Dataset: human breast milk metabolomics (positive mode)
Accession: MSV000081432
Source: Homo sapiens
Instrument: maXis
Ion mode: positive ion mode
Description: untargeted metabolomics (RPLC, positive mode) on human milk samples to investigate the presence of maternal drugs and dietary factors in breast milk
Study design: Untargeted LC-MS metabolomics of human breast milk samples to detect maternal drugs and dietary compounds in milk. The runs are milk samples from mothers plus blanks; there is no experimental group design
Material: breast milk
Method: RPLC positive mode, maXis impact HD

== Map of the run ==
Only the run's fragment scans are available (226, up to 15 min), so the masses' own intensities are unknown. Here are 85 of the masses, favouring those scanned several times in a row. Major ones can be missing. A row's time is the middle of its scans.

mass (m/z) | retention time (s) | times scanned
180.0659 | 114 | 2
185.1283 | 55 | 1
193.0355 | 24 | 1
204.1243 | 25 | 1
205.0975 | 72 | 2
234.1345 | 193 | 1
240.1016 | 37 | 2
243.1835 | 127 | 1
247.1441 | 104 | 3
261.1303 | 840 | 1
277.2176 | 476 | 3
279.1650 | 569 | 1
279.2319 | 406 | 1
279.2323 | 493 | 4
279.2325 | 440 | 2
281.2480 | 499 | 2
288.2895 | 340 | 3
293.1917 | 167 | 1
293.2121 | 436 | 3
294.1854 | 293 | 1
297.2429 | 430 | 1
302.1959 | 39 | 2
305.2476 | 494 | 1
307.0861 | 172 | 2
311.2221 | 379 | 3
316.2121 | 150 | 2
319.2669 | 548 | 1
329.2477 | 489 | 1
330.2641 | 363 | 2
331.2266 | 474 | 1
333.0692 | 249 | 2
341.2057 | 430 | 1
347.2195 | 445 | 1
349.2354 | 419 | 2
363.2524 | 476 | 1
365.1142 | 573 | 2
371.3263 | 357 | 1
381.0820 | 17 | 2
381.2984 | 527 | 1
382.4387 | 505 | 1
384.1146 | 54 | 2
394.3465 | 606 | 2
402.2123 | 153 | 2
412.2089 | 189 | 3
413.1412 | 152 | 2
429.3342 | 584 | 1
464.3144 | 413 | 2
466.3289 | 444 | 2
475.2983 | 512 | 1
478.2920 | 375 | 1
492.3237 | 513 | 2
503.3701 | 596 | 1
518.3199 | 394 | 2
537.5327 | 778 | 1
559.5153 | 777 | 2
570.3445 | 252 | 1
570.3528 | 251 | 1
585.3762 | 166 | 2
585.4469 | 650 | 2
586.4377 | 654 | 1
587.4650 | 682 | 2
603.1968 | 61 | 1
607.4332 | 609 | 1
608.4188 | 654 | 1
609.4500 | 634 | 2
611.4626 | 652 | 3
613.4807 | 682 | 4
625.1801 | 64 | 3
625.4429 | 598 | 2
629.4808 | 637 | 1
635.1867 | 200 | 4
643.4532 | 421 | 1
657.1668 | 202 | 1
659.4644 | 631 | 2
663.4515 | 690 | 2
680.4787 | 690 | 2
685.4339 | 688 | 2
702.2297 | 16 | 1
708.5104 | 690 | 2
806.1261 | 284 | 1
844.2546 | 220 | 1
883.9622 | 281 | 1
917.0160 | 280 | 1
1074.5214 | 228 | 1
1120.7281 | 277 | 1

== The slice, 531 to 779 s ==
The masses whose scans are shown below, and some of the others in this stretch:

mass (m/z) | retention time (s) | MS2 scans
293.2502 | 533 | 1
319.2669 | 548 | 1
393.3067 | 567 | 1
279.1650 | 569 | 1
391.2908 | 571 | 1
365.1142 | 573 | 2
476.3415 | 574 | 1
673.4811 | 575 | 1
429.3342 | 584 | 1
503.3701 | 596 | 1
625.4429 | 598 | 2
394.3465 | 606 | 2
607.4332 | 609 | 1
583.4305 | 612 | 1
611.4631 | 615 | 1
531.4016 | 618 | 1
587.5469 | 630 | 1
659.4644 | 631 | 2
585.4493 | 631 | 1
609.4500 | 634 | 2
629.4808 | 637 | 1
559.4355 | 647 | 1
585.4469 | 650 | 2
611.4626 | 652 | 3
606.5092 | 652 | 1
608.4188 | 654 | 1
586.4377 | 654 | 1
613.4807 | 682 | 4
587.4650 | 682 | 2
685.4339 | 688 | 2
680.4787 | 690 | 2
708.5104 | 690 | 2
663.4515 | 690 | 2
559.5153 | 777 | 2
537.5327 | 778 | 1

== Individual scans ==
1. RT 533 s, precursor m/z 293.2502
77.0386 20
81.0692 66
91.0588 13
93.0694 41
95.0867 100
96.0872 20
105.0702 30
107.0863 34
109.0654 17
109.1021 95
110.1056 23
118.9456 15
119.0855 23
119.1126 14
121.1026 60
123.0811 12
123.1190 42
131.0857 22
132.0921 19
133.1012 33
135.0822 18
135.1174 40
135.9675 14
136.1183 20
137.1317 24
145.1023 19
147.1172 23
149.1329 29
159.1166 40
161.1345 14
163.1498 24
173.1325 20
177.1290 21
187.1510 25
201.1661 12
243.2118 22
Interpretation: C19H33O2+; most likely C19H32O2 as [M+H]+. No structure assigned. Class: Fatty Acyls.
Peaks: 77.0386: C6H5+ | 81.0692: C6H9+ | 93.0694: C7H9+ | 95.0867: C7H11+ | 105.0702: C8H9+ | 107.0863: C8H11+ | 109.0654: C7H9O+ | 109.1021: C8H13+ | 119.0855: C9H11+ | 121.1026: C9H13+ | 123.0811: C8H11O+ | 131.0857: C10H11+ | 133.1012: C10H13+ | 135.0822: C9H11O+ | 135.1174: C10H15+ | 137.1317: C10H17+ | 145.1023: C11H13+ | 147.1172: C11H15+ | 149.1329: C11H17+ | 159.1166: C12H15+ | 161.1345: C12H17+ | 163.1498: C12H19+ | 177.1290: C12H17O+ | 243.2118: C18H27+

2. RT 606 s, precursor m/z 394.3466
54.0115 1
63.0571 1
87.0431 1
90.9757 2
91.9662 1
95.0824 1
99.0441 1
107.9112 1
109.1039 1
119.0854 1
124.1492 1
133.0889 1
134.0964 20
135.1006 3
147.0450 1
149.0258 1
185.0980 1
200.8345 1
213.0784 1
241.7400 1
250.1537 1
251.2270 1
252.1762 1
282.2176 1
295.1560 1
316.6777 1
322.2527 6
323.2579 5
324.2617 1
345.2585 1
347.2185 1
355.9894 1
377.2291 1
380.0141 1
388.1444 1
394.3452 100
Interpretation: C28H44N+; most likely C28H43N as [M+H]+. No structure assigned. This scan alone may not settle the call.
Peaks: 134.0964: C9H12N+ | 322.2527: C23H32N+ | 394.3452: C28H44N+ precursor

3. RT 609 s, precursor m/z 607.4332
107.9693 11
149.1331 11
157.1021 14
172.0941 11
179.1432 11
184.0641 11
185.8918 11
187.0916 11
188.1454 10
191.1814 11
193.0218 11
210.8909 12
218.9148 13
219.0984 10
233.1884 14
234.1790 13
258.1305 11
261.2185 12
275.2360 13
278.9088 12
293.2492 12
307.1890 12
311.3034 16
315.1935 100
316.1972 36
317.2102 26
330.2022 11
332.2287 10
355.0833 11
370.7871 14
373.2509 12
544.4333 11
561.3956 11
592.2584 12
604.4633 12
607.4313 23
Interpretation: Precursor loses C2H6O to 561.3956. Fragments with one fitting formula: 157.1021 C12H13+, 149.1331 C11H17+. Formula candidates: C34H59N2O7+, score 0.13. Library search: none.

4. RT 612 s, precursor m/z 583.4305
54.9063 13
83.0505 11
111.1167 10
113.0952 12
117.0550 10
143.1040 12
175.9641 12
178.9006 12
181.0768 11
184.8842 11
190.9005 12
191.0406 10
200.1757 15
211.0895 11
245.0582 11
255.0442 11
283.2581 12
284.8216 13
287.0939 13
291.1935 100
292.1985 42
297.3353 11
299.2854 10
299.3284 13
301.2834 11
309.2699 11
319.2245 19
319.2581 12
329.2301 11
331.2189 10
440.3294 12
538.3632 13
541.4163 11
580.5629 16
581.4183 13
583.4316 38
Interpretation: Precursor loses C2H2O to 541.4163. Fragments with one fitting formula: 117.0550 C5H9O3+, 111.1167 C8H15+, 83.0505 C5H7O+. No formula scored well. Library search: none.

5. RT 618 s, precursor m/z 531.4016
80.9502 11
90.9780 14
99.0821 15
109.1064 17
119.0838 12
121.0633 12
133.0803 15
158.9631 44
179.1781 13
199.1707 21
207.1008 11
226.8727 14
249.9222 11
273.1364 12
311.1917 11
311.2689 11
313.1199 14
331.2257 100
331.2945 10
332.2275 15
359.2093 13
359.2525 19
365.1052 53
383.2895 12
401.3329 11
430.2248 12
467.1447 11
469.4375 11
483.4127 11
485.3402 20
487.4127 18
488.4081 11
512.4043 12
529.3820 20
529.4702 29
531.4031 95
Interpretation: Precursor loses CO2 to 487.4127. Fragments with one fitting formula: 99.0821 C6H11O+. No formula scored well. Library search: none.

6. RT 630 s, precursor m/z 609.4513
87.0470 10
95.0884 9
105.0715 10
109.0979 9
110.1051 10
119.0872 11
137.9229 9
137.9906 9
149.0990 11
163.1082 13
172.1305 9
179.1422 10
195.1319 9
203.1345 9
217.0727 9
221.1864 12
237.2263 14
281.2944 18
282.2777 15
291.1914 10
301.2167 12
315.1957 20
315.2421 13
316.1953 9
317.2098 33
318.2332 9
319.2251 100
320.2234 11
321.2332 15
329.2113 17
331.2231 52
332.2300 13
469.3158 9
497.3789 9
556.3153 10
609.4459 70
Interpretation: Formula candidates: C34H61N2O7+, score 0.09. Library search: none.

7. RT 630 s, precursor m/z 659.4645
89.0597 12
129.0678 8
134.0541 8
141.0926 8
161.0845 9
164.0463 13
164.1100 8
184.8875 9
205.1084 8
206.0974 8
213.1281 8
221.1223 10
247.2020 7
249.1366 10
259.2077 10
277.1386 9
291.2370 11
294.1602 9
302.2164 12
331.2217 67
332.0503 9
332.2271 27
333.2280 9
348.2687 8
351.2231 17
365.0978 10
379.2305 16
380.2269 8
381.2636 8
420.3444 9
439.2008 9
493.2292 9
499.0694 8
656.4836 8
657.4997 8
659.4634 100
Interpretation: Fragments with one fitting formula: 141.0926 C8H13O2+, 89.0597 C4H9O2+. Often a marker: 89.0597 (polyethylene glycol unit); isomers are possible. No formula scored well. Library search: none.

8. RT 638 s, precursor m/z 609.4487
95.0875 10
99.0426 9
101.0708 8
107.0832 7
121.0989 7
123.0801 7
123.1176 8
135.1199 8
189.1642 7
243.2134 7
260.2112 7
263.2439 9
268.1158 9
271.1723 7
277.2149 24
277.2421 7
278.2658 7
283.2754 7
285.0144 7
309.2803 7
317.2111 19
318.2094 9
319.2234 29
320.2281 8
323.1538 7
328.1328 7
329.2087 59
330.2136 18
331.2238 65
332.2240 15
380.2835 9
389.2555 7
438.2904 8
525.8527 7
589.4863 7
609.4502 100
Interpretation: Fragments with one fitting formula: 123.1176 C9H15+, 101.0708 C4H9N2O+. Formula candidates: C34H61N2O7+, score 0.20. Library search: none.

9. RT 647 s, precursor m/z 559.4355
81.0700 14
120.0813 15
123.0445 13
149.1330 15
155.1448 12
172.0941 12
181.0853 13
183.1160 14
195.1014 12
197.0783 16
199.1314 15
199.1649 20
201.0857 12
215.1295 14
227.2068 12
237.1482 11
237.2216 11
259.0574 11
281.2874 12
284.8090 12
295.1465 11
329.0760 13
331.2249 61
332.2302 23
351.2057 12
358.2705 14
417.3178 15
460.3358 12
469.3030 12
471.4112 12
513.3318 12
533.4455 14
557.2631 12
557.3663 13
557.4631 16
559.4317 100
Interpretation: Fragments with one fitting formula: 155.1448 C10H19O+, 149.1330 C11H17+, 120.0813 C8H10N+. Often a marker: 120.0813 (phenylalanine immonium); isomers are possible. No formula scored well. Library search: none.

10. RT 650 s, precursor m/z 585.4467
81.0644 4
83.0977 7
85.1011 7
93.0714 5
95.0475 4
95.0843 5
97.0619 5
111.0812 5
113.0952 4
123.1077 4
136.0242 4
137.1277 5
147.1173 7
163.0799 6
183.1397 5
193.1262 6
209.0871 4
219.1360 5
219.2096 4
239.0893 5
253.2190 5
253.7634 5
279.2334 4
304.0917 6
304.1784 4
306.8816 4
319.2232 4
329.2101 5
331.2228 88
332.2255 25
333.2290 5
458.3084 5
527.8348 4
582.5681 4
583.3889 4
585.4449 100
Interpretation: Fragments with one fitting formula: 147.1173 C11H15+, 93.0714 C7H9+, 85.1011 C6H13+. No formula scored well. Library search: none.

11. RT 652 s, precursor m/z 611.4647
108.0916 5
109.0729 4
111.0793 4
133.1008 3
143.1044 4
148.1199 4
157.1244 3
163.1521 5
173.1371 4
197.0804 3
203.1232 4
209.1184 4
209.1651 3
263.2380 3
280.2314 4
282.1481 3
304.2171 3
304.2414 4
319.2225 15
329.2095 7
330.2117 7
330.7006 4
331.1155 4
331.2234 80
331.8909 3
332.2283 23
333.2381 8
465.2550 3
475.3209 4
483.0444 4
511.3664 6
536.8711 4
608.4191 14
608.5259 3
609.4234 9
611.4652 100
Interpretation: Formula candidates: C34H63N2O7+, score 0.15. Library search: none.

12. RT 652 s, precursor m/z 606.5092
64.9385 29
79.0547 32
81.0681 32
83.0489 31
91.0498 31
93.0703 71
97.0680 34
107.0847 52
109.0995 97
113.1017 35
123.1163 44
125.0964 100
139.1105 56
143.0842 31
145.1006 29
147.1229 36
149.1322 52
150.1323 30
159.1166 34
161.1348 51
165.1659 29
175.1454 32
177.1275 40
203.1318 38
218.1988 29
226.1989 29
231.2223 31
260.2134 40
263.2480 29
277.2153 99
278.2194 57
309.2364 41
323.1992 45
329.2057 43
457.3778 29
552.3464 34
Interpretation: Tentative composition C37H68NO5+.
Peaks: 79.0547: C6H7+ | 83.0489: C5H7O+ | 93.0703: C7H9+ | 107.0847: C8H11+ | 123.1163: C9H15+ | 125.0964: C8H13O+ | 139.1105: C9H15O+ | 143.0842: C11H11+ | 145.1006: C11H13+ | 149.1322: C11H17+ | 159.1166: C12H15+ | 177.1275: C12H17O+ | 277.2153: C18H29O2+ | 323.1992: C22H27O2+

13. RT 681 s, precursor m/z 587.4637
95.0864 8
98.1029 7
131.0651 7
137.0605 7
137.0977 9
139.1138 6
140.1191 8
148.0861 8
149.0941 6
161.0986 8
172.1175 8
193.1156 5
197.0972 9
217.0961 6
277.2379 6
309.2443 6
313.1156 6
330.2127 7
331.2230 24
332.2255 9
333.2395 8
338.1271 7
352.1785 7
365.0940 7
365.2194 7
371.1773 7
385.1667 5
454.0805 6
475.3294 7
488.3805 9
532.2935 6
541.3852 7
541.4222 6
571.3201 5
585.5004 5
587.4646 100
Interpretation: Precursor loses C2H6O to 541.4222. Fragments with one fitting formula: 137.0977 C9H13O+, 95.0864 C7H11+. No formula scored well. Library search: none.

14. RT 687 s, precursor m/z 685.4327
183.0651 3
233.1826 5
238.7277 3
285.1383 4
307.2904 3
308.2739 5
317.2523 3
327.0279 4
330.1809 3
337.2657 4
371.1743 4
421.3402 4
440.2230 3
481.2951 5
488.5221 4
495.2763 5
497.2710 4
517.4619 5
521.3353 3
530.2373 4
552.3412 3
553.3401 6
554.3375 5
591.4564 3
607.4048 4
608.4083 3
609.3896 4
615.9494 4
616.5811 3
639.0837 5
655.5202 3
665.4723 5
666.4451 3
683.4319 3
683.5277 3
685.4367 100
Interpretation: Tentative composition C42H63NaO4P+. This ion alone may not settle the call.

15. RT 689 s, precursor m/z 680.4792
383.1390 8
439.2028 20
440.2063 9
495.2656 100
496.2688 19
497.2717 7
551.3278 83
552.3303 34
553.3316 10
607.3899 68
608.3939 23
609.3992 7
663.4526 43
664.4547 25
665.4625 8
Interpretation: Tentative composition C42H67NO4P+. Class: Organic phosphoric acids and derivatives.
Peaks: 383.1390: C22H24O4P+ | 439.2028: C26H32O4P+ | 495.2656: C30H40O4P+ | 551.3278: C34H48O4P+ | 607.3899: C38H56O4P+ | 663.4526: C42H64O4P+ | 664.4547: C41H63NO4P+

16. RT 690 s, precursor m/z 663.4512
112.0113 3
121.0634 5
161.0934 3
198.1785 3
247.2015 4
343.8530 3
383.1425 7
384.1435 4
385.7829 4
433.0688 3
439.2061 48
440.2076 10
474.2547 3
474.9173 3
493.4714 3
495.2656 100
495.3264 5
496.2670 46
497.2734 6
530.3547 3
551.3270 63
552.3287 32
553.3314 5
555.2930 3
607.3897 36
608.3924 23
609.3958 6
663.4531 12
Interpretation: [M+H]+ of Tris(2,4-di-tert-butylphenyl)phosphate (C42H63O4P); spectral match. CC(C)(C)c1ccc(OP(=O)(Oc2ccc(C(C)(C)C)cc2C(C)(C)C)Oc2ccc(C(C)(C)C)cc2C(C)(C)C)c(C(C)(C)C)c1. Class: Organic acids and derivatives > Organic phosphoric acids and derivatives.
Peaks: 383.1425: C22H24O4P+ | 439.2061: C26H32O4P+ | 495.2656: C30H40O4P+ | 551.3270: C34H48O4P+ | 607.3897: C38H56O4P+ | 663.4531: C42H64O4P+ precursor

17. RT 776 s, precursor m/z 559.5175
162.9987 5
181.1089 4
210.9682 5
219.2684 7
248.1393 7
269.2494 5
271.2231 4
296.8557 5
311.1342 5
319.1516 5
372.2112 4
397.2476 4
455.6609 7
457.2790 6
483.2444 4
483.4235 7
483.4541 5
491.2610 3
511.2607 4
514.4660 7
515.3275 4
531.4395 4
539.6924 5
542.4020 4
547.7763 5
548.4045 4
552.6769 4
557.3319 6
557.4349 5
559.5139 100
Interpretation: Tentative composition C34H68N2NaO2+. This ion alone may not settle the call.

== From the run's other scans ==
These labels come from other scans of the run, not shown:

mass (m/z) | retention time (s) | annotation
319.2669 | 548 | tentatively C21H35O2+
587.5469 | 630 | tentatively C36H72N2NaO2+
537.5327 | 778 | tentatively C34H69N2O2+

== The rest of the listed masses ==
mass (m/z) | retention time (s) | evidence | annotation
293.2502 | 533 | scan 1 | probably C19H32O2 [M+H]+
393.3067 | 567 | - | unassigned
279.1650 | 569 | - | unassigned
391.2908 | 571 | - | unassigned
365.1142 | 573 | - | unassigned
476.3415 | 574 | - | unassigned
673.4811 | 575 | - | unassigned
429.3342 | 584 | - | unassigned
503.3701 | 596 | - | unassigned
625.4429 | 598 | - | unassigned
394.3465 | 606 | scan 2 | probably C28H43N [M+H]+
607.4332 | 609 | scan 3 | unassigned
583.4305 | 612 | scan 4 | unassigned
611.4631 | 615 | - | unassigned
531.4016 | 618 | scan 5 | unassigned
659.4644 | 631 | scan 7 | unassigned
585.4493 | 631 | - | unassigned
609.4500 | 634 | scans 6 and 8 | unassigned
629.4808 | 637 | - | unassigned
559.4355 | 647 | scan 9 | unassigned
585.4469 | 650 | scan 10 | unassigned
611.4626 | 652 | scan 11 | unassigned
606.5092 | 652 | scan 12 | tentatively C37H68NO5+
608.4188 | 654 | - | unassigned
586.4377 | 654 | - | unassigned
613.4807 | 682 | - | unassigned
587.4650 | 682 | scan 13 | unassigned
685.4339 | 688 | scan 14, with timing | probably [M+Na]+ of the molecule that gives 663.4515 (putatively Tris(2,4-di-tert-butylphenyl)phosphate), usually a lab contaminant
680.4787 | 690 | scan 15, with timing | probably [M+NH4]+ of the molecule that gives 663.4515 (putatively Tris(2,4-di-tert-butylphenyl)phosphate), usually a lab contaminant
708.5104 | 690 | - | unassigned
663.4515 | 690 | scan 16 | putatively Tris(2,4-di-tert-butylphenyl)phosphate, C42H63O4P [M+H]+, usually a lab contaminant
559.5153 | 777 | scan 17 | tentatively C34H68N2NaO2+

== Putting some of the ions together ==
- At 690 s, 3 masses probably come from one molecule, putatively Tris(2,4-di-tert-butylphenyl)phosphate (C42H63O4P), usually a lab contaminant: 663.4515 [M+H]+, 685.4339 [M+Na]+ and 680.4787 [M+NH4]+.